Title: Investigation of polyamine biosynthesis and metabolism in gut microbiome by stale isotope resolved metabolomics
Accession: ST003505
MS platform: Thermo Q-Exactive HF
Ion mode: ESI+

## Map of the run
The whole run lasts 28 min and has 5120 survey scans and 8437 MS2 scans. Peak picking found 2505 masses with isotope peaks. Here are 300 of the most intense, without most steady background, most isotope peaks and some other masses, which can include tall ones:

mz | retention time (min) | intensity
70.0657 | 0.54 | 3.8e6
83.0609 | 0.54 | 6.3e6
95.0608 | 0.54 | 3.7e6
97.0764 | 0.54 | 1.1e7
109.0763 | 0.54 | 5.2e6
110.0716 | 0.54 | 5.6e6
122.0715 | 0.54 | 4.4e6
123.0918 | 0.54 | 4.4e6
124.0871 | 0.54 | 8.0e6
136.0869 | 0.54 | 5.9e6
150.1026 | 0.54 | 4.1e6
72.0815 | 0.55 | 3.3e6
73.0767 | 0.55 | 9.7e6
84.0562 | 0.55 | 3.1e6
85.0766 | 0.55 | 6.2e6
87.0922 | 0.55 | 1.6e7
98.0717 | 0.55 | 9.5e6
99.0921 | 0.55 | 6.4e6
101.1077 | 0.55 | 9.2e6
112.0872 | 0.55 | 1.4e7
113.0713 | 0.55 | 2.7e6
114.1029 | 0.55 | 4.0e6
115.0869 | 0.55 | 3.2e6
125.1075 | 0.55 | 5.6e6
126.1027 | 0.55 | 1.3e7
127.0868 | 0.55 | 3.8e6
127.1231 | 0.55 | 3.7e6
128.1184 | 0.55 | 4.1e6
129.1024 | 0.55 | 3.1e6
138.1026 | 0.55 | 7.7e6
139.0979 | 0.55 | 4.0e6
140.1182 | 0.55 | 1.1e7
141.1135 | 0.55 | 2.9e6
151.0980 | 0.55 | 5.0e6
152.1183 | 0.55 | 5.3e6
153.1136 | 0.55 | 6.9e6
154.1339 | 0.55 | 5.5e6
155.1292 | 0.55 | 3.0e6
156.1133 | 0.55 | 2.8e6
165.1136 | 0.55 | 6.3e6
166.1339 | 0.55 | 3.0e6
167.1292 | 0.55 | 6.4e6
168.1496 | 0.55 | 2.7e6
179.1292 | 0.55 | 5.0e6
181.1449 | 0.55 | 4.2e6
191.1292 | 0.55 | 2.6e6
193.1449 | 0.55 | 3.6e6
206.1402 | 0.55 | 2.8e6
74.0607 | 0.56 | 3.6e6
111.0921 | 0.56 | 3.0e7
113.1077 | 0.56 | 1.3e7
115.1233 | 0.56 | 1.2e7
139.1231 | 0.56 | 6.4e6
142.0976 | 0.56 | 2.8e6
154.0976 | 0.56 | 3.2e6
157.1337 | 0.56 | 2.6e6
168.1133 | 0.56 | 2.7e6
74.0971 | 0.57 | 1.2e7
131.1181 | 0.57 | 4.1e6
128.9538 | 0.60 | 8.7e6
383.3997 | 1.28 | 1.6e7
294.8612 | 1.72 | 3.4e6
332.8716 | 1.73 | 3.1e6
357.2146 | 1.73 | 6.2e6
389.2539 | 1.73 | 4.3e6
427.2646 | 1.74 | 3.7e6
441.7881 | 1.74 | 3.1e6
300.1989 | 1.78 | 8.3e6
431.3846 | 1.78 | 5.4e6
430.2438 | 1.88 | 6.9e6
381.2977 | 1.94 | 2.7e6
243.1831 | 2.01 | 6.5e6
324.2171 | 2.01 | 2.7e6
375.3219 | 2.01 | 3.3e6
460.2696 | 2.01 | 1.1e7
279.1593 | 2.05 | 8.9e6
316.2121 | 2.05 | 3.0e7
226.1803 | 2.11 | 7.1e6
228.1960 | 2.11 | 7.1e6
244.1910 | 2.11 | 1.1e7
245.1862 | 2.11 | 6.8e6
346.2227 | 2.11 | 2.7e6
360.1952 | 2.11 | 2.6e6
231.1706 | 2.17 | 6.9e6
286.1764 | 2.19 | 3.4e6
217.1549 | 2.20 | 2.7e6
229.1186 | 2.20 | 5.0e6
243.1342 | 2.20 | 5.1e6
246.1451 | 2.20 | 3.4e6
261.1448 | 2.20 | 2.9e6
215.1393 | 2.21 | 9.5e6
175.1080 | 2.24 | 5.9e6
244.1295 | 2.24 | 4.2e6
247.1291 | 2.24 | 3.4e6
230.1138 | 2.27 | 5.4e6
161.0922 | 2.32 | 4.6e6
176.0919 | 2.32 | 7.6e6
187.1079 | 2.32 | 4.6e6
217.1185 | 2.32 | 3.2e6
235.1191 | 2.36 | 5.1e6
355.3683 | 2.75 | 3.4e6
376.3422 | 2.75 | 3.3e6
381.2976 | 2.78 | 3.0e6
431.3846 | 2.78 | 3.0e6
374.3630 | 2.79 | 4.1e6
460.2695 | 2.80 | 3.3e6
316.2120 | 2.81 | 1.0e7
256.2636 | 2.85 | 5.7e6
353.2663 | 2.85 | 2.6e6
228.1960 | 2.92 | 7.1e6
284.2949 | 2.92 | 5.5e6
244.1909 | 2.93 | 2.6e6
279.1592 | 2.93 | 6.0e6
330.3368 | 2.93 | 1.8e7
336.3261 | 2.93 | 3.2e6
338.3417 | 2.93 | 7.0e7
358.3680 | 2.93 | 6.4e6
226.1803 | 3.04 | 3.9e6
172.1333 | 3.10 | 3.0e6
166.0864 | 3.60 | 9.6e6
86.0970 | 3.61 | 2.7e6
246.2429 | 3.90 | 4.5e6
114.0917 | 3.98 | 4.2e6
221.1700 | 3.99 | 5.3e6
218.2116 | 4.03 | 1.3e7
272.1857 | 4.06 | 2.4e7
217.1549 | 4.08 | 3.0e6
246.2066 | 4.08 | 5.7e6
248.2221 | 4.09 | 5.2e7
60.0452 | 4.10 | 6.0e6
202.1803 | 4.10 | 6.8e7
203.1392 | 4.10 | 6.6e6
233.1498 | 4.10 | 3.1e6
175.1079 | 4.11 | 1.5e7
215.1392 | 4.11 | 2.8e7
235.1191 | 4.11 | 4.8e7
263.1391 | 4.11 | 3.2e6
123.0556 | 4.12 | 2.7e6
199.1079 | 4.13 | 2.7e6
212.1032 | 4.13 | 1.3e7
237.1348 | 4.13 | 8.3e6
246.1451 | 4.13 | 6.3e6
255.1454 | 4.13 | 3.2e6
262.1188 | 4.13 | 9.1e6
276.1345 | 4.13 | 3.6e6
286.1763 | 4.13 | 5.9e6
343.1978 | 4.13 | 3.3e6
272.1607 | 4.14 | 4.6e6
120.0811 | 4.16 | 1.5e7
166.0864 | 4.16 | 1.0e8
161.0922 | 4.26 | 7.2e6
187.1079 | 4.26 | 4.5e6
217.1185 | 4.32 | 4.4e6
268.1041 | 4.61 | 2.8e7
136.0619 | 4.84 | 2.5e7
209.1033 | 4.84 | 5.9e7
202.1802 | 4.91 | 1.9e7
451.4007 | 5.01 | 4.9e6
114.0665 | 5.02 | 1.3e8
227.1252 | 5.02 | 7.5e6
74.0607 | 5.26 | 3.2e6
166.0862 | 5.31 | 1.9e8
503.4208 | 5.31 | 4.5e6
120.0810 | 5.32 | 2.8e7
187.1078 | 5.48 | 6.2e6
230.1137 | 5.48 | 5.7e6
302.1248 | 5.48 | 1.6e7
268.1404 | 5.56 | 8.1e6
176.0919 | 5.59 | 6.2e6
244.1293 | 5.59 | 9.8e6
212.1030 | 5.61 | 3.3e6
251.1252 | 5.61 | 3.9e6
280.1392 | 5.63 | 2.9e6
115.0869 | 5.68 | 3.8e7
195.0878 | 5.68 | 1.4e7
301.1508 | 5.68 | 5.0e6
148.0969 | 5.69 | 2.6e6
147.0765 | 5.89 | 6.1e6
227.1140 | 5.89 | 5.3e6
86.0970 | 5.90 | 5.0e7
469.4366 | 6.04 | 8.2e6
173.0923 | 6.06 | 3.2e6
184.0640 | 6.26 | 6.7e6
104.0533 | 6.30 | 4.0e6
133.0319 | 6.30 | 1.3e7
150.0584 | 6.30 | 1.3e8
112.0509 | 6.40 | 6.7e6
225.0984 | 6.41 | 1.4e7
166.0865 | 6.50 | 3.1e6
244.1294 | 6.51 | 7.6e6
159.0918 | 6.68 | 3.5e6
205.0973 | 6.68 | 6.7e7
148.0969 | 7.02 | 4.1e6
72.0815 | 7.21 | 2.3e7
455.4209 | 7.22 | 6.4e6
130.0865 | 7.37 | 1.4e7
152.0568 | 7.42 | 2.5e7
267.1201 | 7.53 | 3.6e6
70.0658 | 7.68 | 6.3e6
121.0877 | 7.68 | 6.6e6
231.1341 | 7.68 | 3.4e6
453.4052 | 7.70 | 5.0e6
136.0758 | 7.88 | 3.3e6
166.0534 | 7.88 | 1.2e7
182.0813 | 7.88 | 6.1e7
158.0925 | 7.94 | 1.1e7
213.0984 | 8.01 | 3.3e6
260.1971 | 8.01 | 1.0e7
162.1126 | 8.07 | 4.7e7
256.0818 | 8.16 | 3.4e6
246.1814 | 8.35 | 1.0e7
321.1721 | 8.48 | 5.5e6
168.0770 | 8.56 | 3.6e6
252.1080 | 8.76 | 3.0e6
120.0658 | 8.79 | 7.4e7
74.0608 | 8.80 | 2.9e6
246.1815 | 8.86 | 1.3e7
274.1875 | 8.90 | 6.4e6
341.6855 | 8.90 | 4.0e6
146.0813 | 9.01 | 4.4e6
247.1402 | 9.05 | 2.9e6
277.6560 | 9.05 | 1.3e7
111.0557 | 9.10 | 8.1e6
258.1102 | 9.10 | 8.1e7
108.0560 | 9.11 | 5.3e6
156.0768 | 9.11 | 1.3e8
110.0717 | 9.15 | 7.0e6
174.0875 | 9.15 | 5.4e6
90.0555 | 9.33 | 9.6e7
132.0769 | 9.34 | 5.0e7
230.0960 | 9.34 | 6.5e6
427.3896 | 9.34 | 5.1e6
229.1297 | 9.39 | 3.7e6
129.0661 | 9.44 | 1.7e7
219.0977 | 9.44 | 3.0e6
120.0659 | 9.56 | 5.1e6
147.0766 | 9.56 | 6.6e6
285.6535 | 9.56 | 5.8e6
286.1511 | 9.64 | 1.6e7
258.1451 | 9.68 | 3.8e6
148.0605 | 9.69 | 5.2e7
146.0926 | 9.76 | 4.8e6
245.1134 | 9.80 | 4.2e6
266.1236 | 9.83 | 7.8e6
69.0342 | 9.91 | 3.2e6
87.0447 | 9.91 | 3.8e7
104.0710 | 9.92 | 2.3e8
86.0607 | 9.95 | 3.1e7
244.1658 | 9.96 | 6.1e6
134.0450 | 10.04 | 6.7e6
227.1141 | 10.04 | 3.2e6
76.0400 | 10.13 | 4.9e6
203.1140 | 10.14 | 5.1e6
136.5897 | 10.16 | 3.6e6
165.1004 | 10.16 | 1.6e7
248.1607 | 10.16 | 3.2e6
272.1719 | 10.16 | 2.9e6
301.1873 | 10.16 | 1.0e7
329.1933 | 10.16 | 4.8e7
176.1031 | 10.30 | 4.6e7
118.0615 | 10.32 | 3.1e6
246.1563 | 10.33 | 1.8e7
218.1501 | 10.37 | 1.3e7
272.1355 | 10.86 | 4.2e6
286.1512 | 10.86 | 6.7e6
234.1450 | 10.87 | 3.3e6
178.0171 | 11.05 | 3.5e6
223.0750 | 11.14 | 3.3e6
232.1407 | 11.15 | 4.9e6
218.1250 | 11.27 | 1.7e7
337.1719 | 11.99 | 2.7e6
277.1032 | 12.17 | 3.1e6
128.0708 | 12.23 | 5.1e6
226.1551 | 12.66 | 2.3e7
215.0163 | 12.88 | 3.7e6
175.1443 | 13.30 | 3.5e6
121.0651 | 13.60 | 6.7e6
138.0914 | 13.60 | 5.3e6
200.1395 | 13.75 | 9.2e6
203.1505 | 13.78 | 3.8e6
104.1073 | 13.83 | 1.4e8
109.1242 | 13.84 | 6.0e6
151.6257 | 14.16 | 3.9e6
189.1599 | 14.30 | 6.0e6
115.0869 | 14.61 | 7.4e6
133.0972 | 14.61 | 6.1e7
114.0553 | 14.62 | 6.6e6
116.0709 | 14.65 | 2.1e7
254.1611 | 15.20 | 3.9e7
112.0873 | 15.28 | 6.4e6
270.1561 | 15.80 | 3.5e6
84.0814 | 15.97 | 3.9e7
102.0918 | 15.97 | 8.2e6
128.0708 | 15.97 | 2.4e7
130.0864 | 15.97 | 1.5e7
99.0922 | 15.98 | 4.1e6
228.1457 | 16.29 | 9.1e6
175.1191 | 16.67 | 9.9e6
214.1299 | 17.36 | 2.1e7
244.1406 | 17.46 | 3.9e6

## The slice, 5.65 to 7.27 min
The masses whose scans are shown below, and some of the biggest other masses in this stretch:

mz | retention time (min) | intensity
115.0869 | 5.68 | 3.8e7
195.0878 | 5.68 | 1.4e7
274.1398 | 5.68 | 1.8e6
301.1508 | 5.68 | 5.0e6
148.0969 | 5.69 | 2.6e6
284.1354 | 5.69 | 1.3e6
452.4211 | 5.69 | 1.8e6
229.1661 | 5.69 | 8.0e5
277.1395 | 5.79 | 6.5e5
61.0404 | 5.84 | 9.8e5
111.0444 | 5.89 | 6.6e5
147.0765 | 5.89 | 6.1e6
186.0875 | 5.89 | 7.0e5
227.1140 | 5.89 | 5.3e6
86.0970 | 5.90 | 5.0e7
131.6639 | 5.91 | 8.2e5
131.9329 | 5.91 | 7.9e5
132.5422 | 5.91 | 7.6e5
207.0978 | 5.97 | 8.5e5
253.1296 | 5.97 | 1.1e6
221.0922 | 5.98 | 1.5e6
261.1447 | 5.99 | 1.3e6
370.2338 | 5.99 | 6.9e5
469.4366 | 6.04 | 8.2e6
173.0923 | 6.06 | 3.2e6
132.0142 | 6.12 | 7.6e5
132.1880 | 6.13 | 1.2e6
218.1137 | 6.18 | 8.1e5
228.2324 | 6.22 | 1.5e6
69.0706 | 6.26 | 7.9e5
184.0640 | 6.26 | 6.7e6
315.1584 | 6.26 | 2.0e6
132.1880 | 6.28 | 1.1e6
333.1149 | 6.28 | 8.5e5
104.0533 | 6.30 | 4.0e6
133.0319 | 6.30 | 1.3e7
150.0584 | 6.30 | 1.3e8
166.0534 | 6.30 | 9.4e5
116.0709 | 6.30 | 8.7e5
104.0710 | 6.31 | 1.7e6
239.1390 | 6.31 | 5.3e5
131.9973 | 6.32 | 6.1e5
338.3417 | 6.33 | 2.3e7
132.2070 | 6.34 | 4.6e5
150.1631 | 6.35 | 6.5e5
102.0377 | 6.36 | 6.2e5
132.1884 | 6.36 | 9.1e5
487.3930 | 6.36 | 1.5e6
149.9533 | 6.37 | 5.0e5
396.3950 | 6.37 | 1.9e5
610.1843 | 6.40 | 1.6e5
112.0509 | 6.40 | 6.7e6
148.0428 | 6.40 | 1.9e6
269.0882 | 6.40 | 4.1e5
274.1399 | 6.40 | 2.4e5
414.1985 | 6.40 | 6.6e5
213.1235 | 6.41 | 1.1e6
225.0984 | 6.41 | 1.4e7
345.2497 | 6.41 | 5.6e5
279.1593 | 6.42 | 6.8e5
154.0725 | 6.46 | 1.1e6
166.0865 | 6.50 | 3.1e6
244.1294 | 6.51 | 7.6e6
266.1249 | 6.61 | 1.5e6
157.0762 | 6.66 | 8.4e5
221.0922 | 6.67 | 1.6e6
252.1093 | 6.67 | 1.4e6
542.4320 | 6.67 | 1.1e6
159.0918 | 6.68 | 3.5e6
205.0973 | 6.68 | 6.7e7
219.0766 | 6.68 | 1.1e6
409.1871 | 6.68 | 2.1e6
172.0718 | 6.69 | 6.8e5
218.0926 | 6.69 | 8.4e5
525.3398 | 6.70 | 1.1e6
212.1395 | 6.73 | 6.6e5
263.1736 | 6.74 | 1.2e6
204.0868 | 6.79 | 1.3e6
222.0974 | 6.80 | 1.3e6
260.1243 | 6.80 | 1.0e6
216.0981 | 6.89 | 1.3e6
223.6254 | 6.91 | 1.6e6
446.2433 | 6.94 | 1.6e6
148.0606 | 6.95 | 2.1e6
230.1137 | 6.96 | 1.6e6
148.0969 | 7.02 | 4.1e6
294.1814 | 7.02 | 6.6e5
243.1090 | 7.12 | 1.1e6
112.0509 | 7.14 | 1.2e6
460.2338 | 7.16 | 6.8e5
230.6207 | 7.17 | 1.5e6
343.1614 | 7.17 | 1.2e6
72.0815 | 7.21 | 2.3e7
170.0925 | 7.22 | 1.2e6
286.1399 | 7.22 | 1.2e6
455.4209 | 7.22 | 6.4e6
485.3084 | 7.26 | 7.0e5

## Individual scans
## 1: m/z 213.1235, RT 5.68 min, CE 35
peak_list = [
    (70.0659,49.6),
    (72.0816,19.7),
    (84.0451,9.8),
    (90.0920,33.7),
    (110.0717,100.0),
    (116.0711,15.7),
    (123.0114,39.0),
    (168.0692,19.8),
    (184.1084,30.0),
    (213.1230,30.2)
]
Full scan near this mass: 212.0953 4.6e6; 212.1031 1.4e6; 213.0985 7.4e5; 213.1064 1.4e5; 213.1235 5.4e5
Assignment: Ion C10H17N2O3+, likely [M+H]+ of C10H16N2O3; structure open. The spectrum may be mixed.

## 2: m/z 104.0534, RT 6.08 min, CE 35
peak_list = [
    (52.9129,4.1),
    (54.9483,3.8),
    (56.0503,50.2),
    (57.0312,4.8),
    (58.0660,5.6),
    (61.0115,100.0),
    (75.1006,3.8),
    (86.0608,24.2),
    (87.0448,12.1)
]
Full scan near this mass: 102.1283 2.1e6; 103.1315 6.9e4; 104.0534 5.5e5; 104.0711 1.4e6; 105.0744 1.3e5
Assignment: Ion C4H10NS+, likely [M+H]+ of C4H9NS; structure open. The spectrum may be mixed.
Peaks: m/z 61.0115 C2H5S+; m/z 58.0660 C3H8N+; m/z 56.0503 C3H6N+

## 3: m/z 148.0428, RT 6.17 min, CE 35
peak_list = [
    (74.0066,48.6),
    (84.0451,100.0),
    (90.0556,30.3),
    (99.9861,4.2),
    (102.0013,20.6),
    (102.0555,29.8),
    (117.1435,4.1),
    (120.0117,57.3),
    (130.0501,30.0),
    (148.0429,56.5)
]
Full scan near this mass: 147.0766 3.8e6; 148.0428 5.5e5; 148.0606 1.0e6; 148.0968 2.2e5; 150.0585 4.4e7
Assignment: Best ion formula, uncertain: C5H10NO2S+. The spectrum may be mixed.
Peaks: m/z 148.0429 C5H10NO2S+ (precursor); m/z 120.0117 C3H6NO2S+; m/z 102.0555 C4H8NO2+; m/z 102.0013 C3H4NOS+; m/z 99.9861 C3H2NOS+; m/z 90.0556 C3H8NO2+; m/z 84.0451 C4H6NO+; m/z 74.0066 C2H4NS+

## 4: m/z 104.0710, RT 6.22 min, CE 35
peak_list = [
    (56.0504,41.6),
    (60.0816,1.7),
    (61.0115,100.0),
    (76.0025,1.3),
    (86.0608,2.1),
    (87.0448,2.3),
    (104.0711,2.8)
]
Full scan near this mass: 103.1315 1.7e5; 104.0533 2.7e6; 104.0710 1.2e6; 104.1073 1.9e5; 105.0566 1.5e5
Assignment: Ion formula C4H10NO2+; adduct and structure open. This scan alone may not settle the call. Some main peaks are unassigned, so the spectrum may be mixed. The spectrum may be mixed.

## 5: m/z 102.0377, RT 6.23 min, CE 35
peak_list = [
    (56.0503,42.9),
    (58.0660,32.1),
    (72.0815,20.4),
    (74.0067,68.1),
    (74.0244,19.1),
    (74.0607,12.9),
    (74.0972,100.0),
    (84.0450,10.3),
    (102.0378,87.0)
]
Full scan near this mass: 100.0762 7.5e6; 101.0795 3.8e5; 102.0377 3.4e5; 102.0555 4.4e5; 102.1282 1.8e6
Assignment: Neutral losses: C2H4 to 74.0067. Formula: undetermined. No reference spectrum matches. The spectrum may be mixed.

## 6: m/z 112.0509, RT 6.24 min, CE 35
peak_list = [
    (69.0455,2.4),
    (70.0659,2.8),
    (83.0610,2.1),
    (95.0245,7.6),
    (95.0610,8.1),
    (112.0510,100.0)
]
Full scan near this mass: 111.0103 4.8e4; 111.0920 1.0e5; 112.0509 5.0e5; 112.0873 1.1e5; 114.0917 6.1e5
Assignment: Ion C4H6N3O+, likely [M+H]+ of C4H5N3O; structure open.

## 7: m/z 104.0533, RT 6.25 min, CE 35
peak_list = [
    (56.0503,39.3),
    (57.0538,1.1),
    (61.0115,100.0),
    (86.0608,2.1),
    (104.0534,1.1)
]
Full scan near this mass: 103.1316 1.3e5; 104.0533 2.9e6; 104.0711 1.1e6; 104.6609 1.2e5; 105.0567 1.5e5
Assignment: Ion formula C4H10NS+; adduct and structure open. May be an in-source fragment.
Peaks: m/z 104.0534 C4H10NS+ (precursor); m/z 61.0115 C2H5S+; m/z 56.0503 C3H6N+

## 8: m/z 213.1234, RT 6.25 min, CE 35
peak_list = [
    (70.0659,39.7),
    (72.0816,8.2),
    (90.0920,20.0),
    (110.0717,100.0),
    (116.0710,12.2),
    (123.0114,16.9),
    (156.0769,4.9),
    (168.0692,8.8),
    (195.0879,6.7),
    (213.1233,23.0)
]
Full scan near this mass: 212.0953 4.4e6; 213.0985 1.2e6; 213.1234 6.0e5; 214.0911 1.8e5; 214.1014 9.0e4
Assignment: Ion C10H17N2O3+, likely [M+H]+ of C10H16N2O3; structure open. The spectrum may be mixed.

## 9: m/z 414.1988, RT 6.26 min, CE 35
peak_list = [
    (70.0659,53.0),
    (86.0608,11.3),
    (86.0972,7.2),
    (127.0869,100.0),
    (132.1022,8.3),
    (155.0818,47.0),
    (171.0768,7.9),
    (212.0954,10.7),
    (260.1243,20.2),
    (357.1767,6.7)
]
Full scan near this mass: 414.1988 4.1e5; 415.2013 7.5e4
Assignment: Ion C17H28N5O7+, likely [M+H]+ of C17H27N5O7; structure open. Class: Polypeptides.
Peaks: m/z 260.1243 C10H18N3O5+; m/z 212.0954 C13H12N2O+•; m/z 171.0768 C7H11N2O3+; m/z 155.0818 C7H11N2O2+; m/z 132.1022 C6H14NO2+; m/z 127.0869 C6H11N2O+; m/z 86.0972 C5H12N+; m/z 86.0608 C4H8NO+; m/z 70.0659 C4H8N+
Ranked candidates for C17H27N5O7 [M+H]+: CC(NC(=O)CNC(=O)C1CC(O)CN1C(=O)C1CCCN1C(=O)CN)C(=O)O (in silico) (0.14); none of these (0.86)

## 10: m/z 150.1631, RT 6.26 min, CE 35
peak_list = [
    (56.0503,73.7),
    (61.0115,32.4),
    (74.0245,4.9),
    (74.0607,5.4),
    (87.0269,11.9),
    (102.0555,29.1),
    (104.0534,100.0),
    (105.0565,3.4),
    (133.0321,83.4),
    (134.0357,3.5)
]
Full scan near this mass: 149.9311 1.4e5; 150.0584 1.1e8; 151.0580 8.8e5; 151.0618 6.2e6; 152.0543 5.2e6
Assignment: Formula: undetermined. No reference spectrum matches. The spectrum may be mixed.

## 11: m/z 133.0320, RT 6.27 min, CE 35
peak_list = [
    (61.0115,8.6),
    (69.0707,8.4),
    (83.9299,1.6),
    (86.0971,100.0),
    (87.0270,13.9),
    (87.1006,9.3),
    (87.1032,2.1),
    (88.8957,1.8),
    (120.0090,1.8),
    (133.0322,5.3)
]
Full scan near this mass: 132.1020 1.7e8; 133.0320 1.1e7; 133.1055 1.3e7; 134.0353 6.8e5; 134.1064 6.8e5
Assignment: By mass alone: 69.0707 C5H9+. Formula: undetermined. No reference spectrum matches. The spectrum may be mixed.

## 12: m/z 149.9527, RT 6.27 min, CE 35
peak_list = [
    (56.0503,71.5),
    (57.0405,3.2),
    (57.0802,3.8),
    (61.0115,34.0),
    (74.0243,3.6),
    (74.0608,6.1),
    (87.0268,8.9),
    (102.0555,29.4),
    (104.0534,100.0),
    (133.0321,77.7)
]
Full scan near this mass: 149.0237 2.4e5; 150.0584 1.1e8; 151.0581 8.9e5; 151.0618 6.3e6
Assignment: Formula: undetermined. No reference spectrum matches. The spectrum may be mixed.

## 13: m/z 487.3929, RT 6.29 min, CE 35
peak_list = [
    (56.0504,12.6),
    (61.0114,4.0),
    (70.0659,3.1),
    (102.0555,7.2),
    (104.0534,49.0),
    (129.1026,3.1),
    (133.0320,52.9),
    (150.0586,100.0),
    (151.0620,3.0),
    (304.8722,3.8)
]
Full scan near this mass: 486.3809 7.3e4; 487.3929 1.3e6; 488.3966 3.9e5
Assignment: Level 3: related to the [M+H]+ ion of Met-C23:0, CCCCCCCCCCCCCCCCCCCCCCC(=O)NC(CCSC)C(=O)O, with +N -CH (+0.9952 Da). 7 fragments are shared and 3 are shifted. So [M+H]+ of C27H54N2O3S. The formula is firmer than the structure.
Peaks: m/z 150.0586 C5H12NO2S+; m/z 133.0320 C5H9O2S+; m/z 104.0534 C4H10NS+; m/z 102.0555 C4H8NO2+; m/z 70.0659 C4H8N+; m/z 61.0114 C2H5S+; m/z 56.0504 C3H6N+

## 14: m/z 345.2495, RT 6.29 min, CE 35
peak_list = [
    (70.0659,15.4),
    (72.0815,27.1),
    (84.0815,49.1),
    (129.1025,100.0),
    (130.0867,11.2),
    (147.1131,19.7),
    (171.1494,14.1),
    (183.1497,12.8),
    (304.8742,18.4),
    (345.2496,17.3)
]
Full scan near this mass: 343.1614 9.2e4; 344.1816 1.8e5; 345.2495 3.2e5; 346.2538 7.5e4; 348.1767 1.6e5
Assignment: Ion C16H33N4O4+, likely [M+H]+ of C16H32N4O4; structure open. Class: Polypeptides.
Peaks: m/z 345.2496 C16H33N4O4+ (precursor); m/z 183.1497 C10H19N2O+; m/z 171.1494 C9H19N2O+; m/z 147.1131 C6H15N2O2+; m/z 130.0867 C6H12NO2+; m/z 129.1025 C6H13N2O+; m/z 84.0815 C5H10N+; m/z 72.0815 C4H10N+; m/z 70.0659 C4H8N+
Ranked candidates for C16H32N4O4 [M+H]+: Lys-Val-Val, CC(C)C(NC(=O)C(NC(=O)C(N)CCCCN)C(C)C)C(=O)O (0.44); none of these (0.56)

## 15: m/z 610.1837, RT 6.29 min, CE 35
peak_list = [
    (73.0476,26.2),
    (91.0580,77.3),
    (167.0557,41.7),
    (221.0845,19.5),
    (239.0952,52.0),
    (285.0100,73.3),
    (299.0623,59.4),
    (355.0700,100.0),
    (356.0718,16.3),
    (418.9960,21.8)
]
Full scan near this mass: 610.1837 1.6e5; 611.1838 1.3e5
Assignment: Reads as siloxane background ion.

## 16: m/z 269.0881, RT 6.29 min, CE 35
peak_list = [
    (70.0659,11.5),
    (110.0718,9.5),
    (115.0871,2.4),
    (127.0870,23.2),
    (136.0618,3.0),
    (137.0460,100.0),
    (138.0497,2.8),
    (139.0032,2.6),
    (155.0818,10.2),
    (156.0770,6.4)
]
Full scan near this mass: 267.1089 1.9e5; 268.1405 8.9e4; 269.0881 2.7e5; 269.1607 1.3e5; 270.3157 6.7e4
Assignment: Ion C10H13N4O5+, likely [M+H]+ of C10H12N4O5; structure open.
Peaks: m/z 156.0770 C6H10N3O2+; m/z 155.0818 C7H11N2O2+; m/z 137.0460 C5H5N4O+; m/z 127.0870 C6H11N2O+; m/z 110.0718 C5H8N3+; m/z 70.0659 C4H8N+

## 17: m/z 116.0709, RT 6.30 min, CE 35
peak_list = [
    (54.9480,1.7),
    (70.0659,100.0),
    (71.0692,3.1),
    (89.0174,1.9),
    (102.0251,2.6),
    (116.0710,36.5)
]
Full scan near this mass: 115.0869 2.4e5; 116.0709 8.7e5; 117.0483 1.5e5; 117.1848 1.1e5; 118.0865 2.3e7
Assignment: Ion formula C5H10NO2+; adduct and structure open. Class: Carboxylic acids and derivatives. May be an in-source fragment.
Peaks: m/z 116.0710 C5H10NO2+ (precursor); m/z 70.0659 C4H8N+

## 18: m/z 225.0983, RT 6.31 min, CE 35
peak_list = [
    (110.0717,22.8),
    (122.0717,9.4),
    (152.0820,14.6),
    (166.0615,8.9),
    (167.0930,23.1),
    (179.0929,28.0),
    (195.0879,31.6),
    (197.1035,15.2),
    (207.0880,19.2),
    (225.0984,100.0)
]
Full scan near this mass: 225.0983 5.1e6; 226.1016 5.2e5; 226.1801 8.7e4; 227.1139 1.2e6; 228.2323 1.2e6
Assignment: Ion formula C9H13N4O3+; adduct and structure open. Class: Carboxylic acids and derivatives.
Peaks: m/z 225.0984 C9H13N4O3+ (precursor); m/z 207.0880 C9H11N4O2+; m/z 197.1035 C8H13N4O2+; m/z 195.0879 C8H11N4O2+; m/z 179.0929 C8H11N4O+; m/z 167.0930 C7H11N4O+; m/z 166.0615 C7H8N3O2+; m/z 152.0820 C7H10N3O+; m/z 122.0717 C6H8N3+; m/z 110.0717 C5H8N3+

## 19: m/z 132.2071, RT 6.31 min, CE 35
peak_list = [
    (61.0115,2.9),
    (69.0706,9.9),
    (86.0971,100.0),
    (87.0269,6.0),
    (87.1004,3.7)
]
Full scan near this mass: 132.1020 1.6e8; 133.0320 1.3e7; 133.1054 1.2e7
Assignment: Formula: undetermined. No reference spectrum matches. The spectrum may be mixed.

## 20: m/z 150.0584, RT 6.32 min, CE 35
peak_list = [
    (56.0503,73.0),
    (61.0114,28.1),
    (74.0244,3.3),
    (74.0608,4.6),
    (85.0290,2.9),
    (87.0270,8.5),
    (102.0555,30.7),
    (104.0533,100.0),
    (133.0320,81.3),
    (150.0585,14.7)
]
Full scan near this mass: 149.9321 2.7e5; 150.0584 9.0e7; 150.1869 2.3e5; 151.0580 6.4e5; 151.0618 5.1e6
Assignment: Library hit: Methionine; C5H11NO2S; [M+H]+; CSCCC(N)C(=O)O. Class: Organic acids and derivatives > Carboxylic acids and derivatives.
Peaks: m/z 150.0585 C5H12NO2S+ (precursor); m/z 133.0320 C5H9O2S+; m/z 104.0533 C4H10NS+; m/z 102.0555 C4H8NO2+; m/z 87.0270 C4H7S+; m/z 85.0290 C4H5O2+; m/z 74.0608 C3H8NO+; m/z 74.0244 C2H4NO2+; m/z 61.0114 C2H5S+; m/z 56.0503 C3H6N+

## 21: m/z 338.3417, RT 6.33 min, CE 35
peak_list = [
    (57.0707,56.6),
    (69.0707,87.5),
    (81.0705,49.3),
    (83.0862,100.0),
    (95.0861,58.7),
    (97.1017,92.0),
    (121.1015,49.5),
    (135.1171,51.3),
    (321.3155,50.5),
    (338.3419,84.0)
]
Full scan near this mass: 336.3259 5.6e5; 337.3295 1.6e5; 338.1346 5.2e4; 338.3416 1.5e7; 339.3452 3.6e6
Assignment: Ion formula C22H44NO+; adduct and structure open. Class: Fatty Acyls.
Peaks: m/z 338.3419 C22H44NO+ (precursor); m/z 321.3155 C22H41O+; m/z 135.1171 C10H15+; m/z 121.1015 C9H13+; m/z 97.1017 C7H13+; m/z 95.0861 C7H11+; m/z 83.0862 C6H11+; m/z 81.0705 C6H9+; m/z 69.0707 C5H9+; m/z 57.0707 C4H9+

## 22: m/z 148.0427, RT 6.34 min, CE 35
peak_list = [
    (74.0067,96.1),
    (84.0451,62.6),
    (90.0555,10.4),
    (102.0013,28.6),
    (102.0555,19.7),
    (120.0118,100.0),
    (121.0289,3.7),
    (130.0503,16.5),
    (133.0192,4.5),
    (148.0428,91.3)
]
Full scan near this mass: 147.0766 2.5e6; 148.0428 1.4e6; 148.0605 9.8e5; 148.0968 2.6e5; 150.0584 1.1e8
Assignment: Ion formula C5H10NO2S+; adduct and structure open. Class: Carboxylic acids and derivatives.
Peaks: m/z 148.0428 C5H10NO2S+ (precursor); m/z 120.0118 C3H6NO2S+; m/z 102.0555 C4H8NO2+; m/z 102.0013 C3H4NOS+; m/z 90.0555 C3H8NO2+; m/z 84.0451 C4H6NO+; m/z 74.0067 C2H4NS+

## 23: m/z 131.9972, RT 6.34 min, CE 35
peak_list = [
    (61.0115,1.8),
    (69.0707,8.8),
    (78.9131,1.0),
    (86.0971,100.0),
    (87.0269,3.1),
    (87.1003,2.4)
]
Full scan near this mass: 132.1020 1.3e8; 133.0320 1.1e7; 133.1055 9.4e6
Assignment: Formula: undetermined. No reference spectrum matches. The spectrum may be mixed.

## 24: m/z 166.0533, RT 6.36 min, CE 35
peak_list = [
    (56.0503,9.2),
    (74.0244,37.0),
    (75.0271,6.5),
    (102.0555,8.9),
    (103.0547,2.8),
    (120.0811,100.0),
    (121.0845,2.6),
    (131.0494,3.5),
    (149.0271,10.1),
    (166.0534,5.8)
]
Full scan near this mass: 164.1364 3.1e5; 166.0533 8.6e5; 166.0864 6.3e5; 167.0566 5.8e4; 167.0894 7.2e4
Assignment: [M+H]+ of C5H11NO3S, probably Methionine sulfoxide, C[S+]([O-])CCC(N)C(=O)O. Some main peaks are unassigned, so the spectrum may be mixed.

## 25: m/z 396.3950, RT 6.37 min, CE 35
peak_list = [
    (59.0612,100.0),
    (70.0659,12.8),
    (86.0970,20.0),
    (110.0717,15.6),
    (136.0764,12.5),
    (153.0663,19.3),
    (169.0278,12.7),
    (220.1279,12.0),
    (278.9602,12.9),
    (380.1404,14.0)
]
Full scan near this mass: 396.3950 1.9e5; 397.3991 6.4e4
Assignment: Best ion formula, uncertain: C24H50N3O+. Another ion of the same compound would help confirm this.
Peaks: m/z 136.0764 C8H10NO+; m/z 110.0717 C5H8N3+; m/z 86.0970 C5H12N+; m/z 70.0659 C4H8N+; m/z 59.0612 C2H7N2+

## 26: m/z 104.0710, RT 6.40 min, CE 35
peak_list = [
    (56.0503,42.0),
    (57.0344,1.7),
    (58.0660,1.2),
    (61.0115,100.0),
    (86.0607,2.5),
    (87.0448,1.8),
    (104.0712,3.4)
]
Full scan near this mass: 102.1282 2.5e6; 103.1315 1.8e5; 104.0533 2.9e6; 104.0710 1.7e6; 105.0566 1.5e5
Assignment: Ion C4H10NO2+, likely [M+H]+ of C4H9NO2; structure open. Some main peaks are unassigned, so the spectrum may be mixed. The spectrum may be mixed.

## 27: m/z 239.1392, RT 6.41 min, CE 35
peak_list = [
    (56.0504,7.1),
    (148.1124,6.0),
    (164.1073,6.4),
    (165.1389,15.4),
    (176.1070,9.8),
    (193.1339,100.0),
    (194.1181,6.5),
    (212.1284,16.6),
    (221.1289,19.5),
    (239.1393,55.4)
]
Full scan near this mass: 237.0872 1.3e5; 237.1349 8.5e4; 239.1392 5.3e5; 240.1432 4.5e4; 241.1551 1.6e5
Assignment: Ion formula C12H19N2O3+; adduct and structure open. Class: Carboxylic acids and derivatives.
Peaks: m/z 239.1393 C12H19N2O3+ (precursor); m/z 221.1289 C12H17N2O2+; m/z 212.1284 C11H18NO3+; m/z 194.1181 C11H16NO2+; m/z 193.1339 C11H17N2O+; m/z 176.1070 C11H14NO+; m/z 165.1389 C10H17N2+; m/z 164.1073 C10H14NO+; m/z 148.1124 C10H14N+; m/z 56.0504 C3H6N+
Ranked candidates for C12H18N2O3 [M+H]+: O=C(O)C1C2CNCC(C2)C2CCCC(=O)N21 (0.04); 2-amino-6-(2-formyl-5-methylpyrrol-1-yl)hexanoic acid, Cc1ccc(C=O)n1CCCCC(N)C(=O)O (in silico) (0.04); O=C(O)C1CC2(CN1)CC1(CCCC1)NC2=O (0.03); none of these (0.89)

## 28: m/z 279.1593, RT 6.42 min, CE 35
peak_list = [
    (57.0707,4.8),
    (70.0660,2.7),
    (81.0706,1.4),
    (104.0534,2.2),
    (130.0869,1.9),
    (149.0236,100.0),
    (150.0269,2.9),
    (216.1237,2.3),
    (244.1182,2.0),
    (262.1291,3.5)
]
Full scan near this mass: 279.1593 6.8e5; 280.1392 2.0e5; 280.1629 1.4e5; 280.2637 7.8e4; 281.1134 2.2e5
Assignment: Ion C16H23O4+, likely [M+H]+ of C16H22O4; structure open. Class: Benzene and substituted derivatives.
Peaks: m/z 149.0236 C8H5O3+; m/z 57.0707 C4H9+

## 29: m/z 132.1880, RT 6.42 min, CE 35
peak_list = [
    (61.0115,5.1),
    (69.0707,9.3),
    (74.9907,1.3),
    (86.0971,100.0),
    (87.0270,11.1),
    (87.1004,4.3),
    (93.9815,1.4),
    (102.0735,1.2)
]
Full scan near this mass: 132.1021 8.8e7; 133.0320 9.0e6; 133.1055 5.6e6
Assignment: Formula: undetermined. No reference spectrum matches. The spectrum may be mixed.

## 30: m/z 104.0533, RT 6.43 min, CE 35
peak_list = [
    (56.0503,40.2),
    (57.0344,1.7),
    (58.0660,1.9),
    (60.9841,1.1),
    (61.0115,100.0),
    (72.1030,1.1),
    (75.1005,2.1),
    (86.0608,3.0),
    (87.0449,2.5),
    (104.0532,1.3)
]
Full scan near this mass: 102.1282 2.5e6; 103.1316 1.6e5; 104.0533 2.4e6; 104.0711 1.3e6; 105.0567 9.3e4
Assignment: Appears at about the same time as scan 20, whose fragments include this mass, so it may be a piece broken off in the ion source. Going by this scan only: Ion C4H10NS+, likely [M+H]+ of C4H9NS; structure open.
Peaks: m/z 104.0532 C4H10NS+ (precursor); m/z 61.0115 C2H5S+; m/z 56.0503 C3H6N+
Ranked candidates for C4H9NS [M+H]+: CSCCC=N (in silico) (0.17); 1-(methylsulfanylmethyl)aziridine, CSCN1CC1 (0.10); N-(methylsulfanylmethyl)ethenamine, C=CNCSC (0.05); none of these (0.68)

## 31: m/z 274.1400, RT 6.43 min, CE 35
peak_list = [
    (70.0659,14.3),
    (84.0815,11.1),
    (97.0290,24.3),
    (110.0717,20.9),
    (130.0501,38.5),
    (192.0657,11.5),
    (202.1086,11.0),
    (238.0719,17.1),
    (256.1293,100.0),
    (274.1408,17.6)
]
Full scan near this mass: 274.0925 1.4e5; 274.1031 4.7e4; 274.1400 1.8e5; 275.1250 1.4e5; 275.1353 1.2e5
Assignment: Best ion formula, uncertain: C11H20N3O5+. The spectrum may be mixed.
Peaks: m/z 274.1408 C11H20N3O5+ (precursor); m/z 256.1293 C11H18N3O4+; m/z 202.1086 C9H16NO4+; m/z 192.0657 C10H10NO3+; m/z 130.0501 C5H8NO3+; m/z 110.0717 C5H8N3+; m/z 97.0290 C5H5O2+; m/z 84.0815 C5H10N+; m/z 70.0659 C4H8N+

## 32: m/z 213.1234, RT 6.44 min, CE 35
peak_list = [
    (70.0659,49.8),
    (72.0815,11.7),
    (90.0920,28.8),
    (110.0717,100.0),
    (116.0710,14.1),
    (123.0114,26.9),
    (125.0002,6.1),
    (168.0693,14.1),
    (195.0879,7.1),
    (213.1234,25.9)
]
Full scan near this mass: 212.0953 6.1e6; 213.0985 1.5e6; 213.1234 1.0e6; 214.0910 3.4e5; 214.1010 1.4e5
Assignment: Ion C10H17N2O3+, likely [M+H]+ of C10H16N2O3; structure open. The spectrum may be mixed.

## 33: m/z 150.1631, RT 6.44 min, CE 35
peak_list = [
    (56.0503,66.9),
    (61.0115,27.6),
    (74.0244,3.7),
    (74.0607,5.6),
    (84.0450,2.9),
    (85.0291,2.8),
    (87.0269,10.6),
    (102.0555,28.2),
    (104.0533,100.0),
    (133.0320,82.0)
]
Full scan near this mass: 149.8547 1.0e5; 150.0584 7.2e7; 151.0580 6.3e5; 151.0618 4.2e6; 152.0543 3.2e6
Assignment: Formula: undetermined. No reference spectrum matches. The spectrum may be mixed.

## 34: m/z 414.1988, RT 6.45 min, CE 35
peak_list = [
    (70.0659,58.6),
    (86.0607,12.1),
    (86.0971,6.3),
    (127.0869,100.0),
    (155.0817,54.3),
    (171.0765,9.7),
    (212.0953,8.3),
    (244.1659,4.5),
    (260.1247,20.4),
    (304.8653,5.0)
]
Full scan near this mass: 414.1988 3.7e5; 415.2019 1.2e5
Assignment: Ion C17H28N5O7+, likely [M+H]+ of C17H27N5O7; structure open.
Peaks: m/z 260.1247 C10H18N3O5+; m/z 244.1659 C11H22N3O3+; m/z 171.0765 C7H11N2O3+; m/z 155.0817 C7H11N2O2+; m/z 127.0869 C6H11N2O+; m/z 86.0971 C5H12N+; m/z 86.0607 C4H8NO+; m/z 70.0659 C4H8N+
Ranked candidates for C17H27N5O7 [M+H]+: CC(NC(=O)CNC(=O)C1CC(O)CN1C(=O)C1CCCN1C(=O)CN)C(=O)O (in silico) (0.14); none of these (0.86)

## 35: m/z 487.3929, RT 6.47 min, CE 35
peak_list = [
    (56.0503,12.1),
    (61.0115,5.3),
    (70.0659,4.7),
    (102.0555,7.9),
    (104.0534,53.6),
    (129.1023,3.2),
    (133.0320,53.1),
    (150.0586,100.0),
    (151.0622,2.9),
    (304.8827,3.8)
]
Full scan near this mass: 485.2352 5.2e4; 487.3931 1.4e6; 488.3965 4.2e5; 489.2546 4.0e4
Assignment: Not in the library, but it fragments like Met-C23:0 (CCCCCCCCCCCCCCCCCCCCCCC(=O)NC(CCSC)C(=O)O) offset by +0.9952 = +N -CH. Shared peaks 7, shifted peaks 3. So [M+H]+ of C27H54N2O3S. Treat the relationship as a lead only.
Peaks: m/z 150.0586 C5H12NO2S+; m/z 133.0320 C5H9O2S+; m/z 104.0534 C4H10NS+; m/z 102.0555 C4H8NO2+; m/z 70.0659 C4H8N+; m/z 61.0115 C2H5S+; m/z 56.0503 C3H6N+

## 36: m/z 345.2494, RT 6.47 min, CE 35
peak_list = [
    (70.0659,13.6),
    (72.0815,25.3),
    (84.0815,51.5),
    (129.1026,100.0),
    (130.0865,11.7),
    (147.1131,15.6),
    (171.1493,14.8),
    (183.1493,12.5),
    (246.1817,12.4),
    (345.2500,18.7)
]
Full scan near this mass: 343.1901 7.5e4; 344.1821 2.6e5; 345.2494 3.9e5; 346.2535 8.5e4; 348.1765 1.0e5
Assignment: Ion C16H33N4O4+, likely [M+H]+ of C16H32N4O4; structure open.
Peaks: m/z 345.2500 C16H33N4O4+ (precursor); m/z 246.1817 C11H24N3O3+; m/z 183.1493 C10H19N2O+; m/z 171.1493 C9H19N2O+; m/z 147.1131 C6H15N2O2+; m/z 130.0865 C6H12NO2+; m/z 129.1026 C6H13N2O+; m/z 84.0815 C5H10N+; m/z 72.0815 C4H10N+; m/z 70.0659 C4H8N+
Ranked candidates for C16H32N4O4 [M+H]+: Lys-Val-Val, CC(C)C(NC(=O)C(NC(=O)C(N)CCCCN)C(C)C)C(=O)O (0.44); none of these (0.56)

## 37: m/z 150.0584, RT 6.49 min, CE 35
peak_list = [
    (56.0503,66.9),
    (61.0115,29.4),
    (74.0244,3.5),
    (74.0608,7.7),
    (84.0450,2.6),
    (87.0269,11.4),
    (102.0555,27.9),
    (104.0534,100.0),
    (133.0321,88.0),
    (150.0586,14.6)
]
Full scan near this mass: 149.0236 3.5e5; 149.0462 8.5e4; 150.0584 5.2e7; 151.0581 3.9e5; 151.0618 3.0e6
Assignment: Putatively Methionine (C5H11NO2S, [M+H]+): CSCCC(N)C(=O)O.
Peaks: m/z 150.0586 C5H12NO2S+ (precursor); m/z 133.0321 C5H9O2S+; m/z 104.0534 C4H10NS+; m/z 102.0555 C4H8NO2+; m/z 87.0269 C4H7S+; m/z 84.0450 C4H6NO+; m/z 74.0608 C3H8NO+; m/z 74.0244 C2H4NO2+; m/z 61.0115 C2H5S+; m/z 56.0503 C3H6N+

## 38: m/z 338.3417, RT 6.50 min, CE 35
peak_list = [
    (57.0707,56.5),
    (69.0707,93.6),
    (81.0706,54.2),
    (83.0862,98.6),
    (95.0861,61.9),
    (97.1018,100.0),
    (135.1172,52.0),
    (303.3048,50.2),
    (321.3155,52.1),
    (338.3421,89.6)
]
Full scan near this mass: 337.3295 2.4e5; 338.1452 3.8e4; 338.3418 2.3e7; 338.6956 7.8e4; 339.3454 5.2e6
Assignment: Ion formula C22H44NO+; adduct and structure open. Class: Fatty Acyls.
Peaks: m/z 338.3421 C22H44NO+ (precursor); m/z 321.3155 C22H41O+; m/z 303.3048 C22H39+; m/z 135.1172 C10H15+; m/z 97.1018 C7H13+; m/z 95.0861 C7H11+; m/z 83.0862 C6H11+; m/z 81.0706 C6H9+; m/z 69.0707 C5H9+; m/z 57.0707 C4H9+

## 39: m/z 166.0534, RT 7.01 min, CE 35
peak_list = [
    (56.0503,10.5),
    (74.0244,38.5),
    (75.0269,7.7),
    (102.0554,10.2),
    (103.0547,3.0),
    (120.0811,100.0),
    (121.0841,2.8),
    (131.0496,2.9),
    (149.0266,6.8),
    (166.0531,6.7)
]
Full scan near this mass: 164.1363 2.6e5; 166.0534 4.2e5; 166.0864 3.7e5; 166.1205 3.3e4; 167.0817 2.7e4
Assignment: [M+H]+ of C5H11NO3S, probably Methionine sulfoxide, C[S+]([O-])CCC(N)C(=O)O. Some main peaks are unassigned, so the spectrum may be mixed.

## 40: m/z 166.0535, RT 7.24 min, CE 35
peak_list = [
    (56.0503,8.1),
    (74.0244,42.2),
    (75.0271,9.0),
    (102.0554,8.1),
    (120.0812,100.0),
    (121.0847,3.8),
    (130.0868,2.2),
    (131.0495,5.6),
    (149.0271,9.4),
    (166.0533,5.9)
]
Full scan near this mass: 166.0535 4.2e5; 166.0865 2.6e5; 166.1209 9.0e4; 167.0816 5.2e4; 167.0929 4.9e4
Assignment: Ion formula C5H12NO3S+; adduct and structure open. This scan alone may not settle the call. Some main peaks are unassigned, so the spectrum may be mixed.

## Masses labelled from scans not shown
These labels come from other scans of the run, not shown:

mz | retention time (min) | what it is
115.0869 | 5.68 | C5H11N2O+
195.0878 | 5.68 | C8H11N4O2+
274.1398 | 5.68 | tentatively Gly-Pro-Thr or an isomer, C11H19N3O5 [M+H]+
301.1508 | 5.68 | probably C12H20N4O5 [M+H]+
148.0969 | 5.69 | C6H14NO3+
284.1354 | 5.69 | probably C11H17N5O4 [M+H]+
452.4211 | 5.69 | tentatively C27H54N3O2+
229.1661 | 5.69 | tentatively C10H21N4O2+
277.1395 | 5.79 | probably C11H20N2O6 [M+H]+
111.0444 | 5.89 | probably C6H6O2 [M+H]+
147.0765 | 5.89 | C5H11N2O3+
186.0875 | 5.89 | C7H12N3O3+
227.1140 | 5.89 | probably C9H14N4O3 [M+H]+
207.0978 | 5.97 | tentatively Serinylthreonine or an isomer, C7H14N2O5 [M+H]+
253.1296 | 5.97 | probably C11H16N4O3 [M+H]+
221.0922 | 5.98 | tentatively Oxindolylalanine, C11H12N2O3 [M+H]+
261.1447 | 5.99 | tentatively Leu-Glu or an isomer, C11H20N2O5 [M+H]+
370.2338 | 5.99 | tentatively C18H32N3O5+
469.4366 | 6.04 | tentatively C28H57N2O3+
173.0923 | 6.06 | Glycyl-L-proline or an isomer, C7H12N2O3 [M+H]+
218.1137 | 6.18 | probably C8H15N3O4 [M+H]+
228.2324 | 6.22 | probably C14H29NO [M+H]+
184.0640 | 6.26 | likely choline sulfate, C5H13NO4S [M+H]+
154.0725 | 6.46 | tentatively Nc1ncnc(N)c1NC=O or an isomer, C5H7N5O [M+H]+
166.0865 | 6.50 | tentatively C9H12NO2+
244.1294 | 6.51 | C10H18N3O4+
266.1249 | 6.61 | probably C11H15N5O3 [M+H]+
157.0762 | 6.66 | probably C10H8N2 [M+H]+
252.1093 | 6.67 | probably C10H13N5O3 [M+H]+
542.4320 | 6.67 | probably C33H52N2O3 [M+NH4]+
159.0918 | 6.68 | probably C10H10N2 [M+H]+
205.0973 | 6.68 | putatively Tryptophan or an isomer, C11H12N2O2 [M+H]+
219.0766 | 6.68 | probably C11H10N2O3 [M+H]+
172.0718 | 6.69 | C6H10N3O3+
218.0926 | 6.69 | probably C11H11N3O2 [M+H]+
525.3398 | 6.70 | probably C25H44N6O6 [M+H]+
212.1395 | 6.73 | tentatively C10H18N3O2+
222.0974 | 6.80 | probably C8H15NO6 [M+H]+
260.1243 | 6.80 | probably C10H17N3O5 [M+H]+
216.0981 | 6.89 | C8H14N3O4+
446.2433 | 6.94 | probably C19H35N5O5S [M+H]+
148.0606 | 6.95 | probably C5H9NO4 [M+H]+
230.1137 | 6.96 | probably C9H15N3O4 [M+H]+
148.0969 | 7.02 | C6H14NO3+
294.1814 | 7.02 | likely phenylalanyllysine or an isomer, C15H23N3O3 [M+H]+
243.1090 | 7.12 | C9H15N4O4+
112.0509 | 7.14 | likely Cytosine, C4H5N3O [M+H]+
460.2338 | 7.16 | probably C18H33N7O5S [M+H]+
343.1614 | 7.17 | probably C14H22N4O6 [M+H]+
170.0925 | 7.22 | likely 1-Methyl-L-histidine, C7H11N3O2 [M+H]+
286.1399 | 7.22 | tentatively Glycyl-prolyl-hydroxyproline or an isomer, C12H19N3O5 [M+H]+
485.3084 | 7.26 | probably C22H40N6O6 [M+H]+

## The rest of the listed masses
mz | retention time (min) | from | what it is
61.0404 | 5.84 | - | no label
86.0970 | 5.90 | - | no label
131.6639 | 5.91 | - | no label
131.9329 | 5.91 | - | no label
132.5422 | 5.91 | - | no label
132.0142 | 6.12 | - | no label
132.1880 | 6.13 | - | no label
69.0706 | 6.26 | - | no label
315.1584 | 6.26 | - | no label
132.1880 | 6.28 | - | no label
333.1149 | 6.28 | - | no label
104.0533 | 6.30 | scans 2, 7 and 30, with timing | C4H10NS+, probably an in-source fragment of the molecule that gives 150.0584 (putatively Methionine)
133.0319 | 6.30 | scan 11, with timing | probably [M+H-NH3]+ of the molecule that gives 150.0584 (putatively Methionine)
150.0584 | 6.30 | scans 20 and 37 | putatively Methionine, C5H11NO2S [M+H]+
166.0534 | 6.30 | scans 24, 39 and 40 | likely Methionine sulfoxide, C5H11NO3S [M+H]+ (the spectrum may be mixed)
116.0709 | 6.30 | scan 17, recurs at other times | C5H10NO2+ (perhaps background, or a peak's tail)
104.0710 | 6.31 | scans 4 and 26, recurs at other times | probably C4H9NO2 [M+H]+ (the spectrum may be mixed) (perhaps background, or a peak's tail)
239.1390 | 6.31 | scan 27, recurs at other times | C12H19N2O3+ (perhaps background, or a peak's tail)
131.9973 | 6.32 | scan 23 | no label
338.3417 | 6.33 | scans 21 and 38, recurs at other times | C22H44NO+ (perhaps background, or a peak's tail)
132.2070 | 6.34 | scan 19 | no label
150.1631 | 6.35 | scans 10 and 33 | no label
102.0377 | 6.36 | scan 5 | no label
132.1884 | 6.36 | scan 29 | no label
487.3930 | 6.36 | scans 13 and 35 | probably C27H54N2O3S [M+H]+
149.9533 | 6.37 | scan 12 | no label
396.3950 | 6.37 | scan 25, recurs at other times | tentatively C24H50N3O+ (perhaps background, or a peak's tail)
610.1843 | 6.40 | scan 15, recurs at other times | probably a siloxane background ion (perhaps background, or a peak's tail)
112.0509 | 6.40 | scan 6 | probably C4H5N3O [M+H]+
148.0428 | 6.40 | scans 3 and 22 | tentatively C5H10NO2S+ (the spectrum may be mixed)
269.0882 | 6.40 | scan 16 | probably C10H12N4O5 [M+H]+
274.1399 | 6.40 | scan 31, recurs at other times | tentatively C11H20N3O5+ (the spectrum may be mixed) (perhaps background, or a peak's tail)
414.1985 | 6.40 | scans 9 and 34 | probably C17H27N5O7 [M+H]+
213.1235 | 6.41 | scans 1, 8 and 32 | probably C10H16N2O3 [M+H]+ (the spectrum may be mixed)
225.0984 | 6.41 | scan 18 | C9H13N4O3+
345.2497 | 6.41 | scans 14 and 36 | probably C16H32N4O4 [M+H]+
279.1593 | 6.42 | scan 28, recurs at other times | probably C16H22O4 [M+H]+ (perhaps background, or a peak's tail)
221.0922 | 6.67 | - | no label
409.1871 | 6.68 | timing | probably [2M+H]+ of the molecule that gives 205.0973 (putatively Tryptophan or an isomer)
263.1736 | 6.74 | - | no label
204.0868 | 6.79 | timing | probably [M+H-H2O]+ of the molecule that gives 222.0974 (C8H15NO6)
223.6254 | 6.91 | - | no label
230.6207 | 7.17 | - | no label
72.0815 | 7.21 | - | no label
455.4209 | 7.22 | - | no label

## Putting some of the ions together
- At 6.30 min, 3 masses probably come from one molecule, putatively Methionine (C5H11NO2S): 150.0584 [M+H]+, 133.0319 [M+H-NH3]+ and 104.0533 fragment.
- At 6.68 min, 2 masses probably come from one molecule, putatively Tryptophan or an isomer (C11H12N2O2): 205.0973 [M+H]+ and 409.1871 [2M+H]+.
- At 6.80 min, 2 masses probably come from one molecule, C8H15NO6: 222.0974 [M+H]+ and 204.0868 [M+H-H2O]+.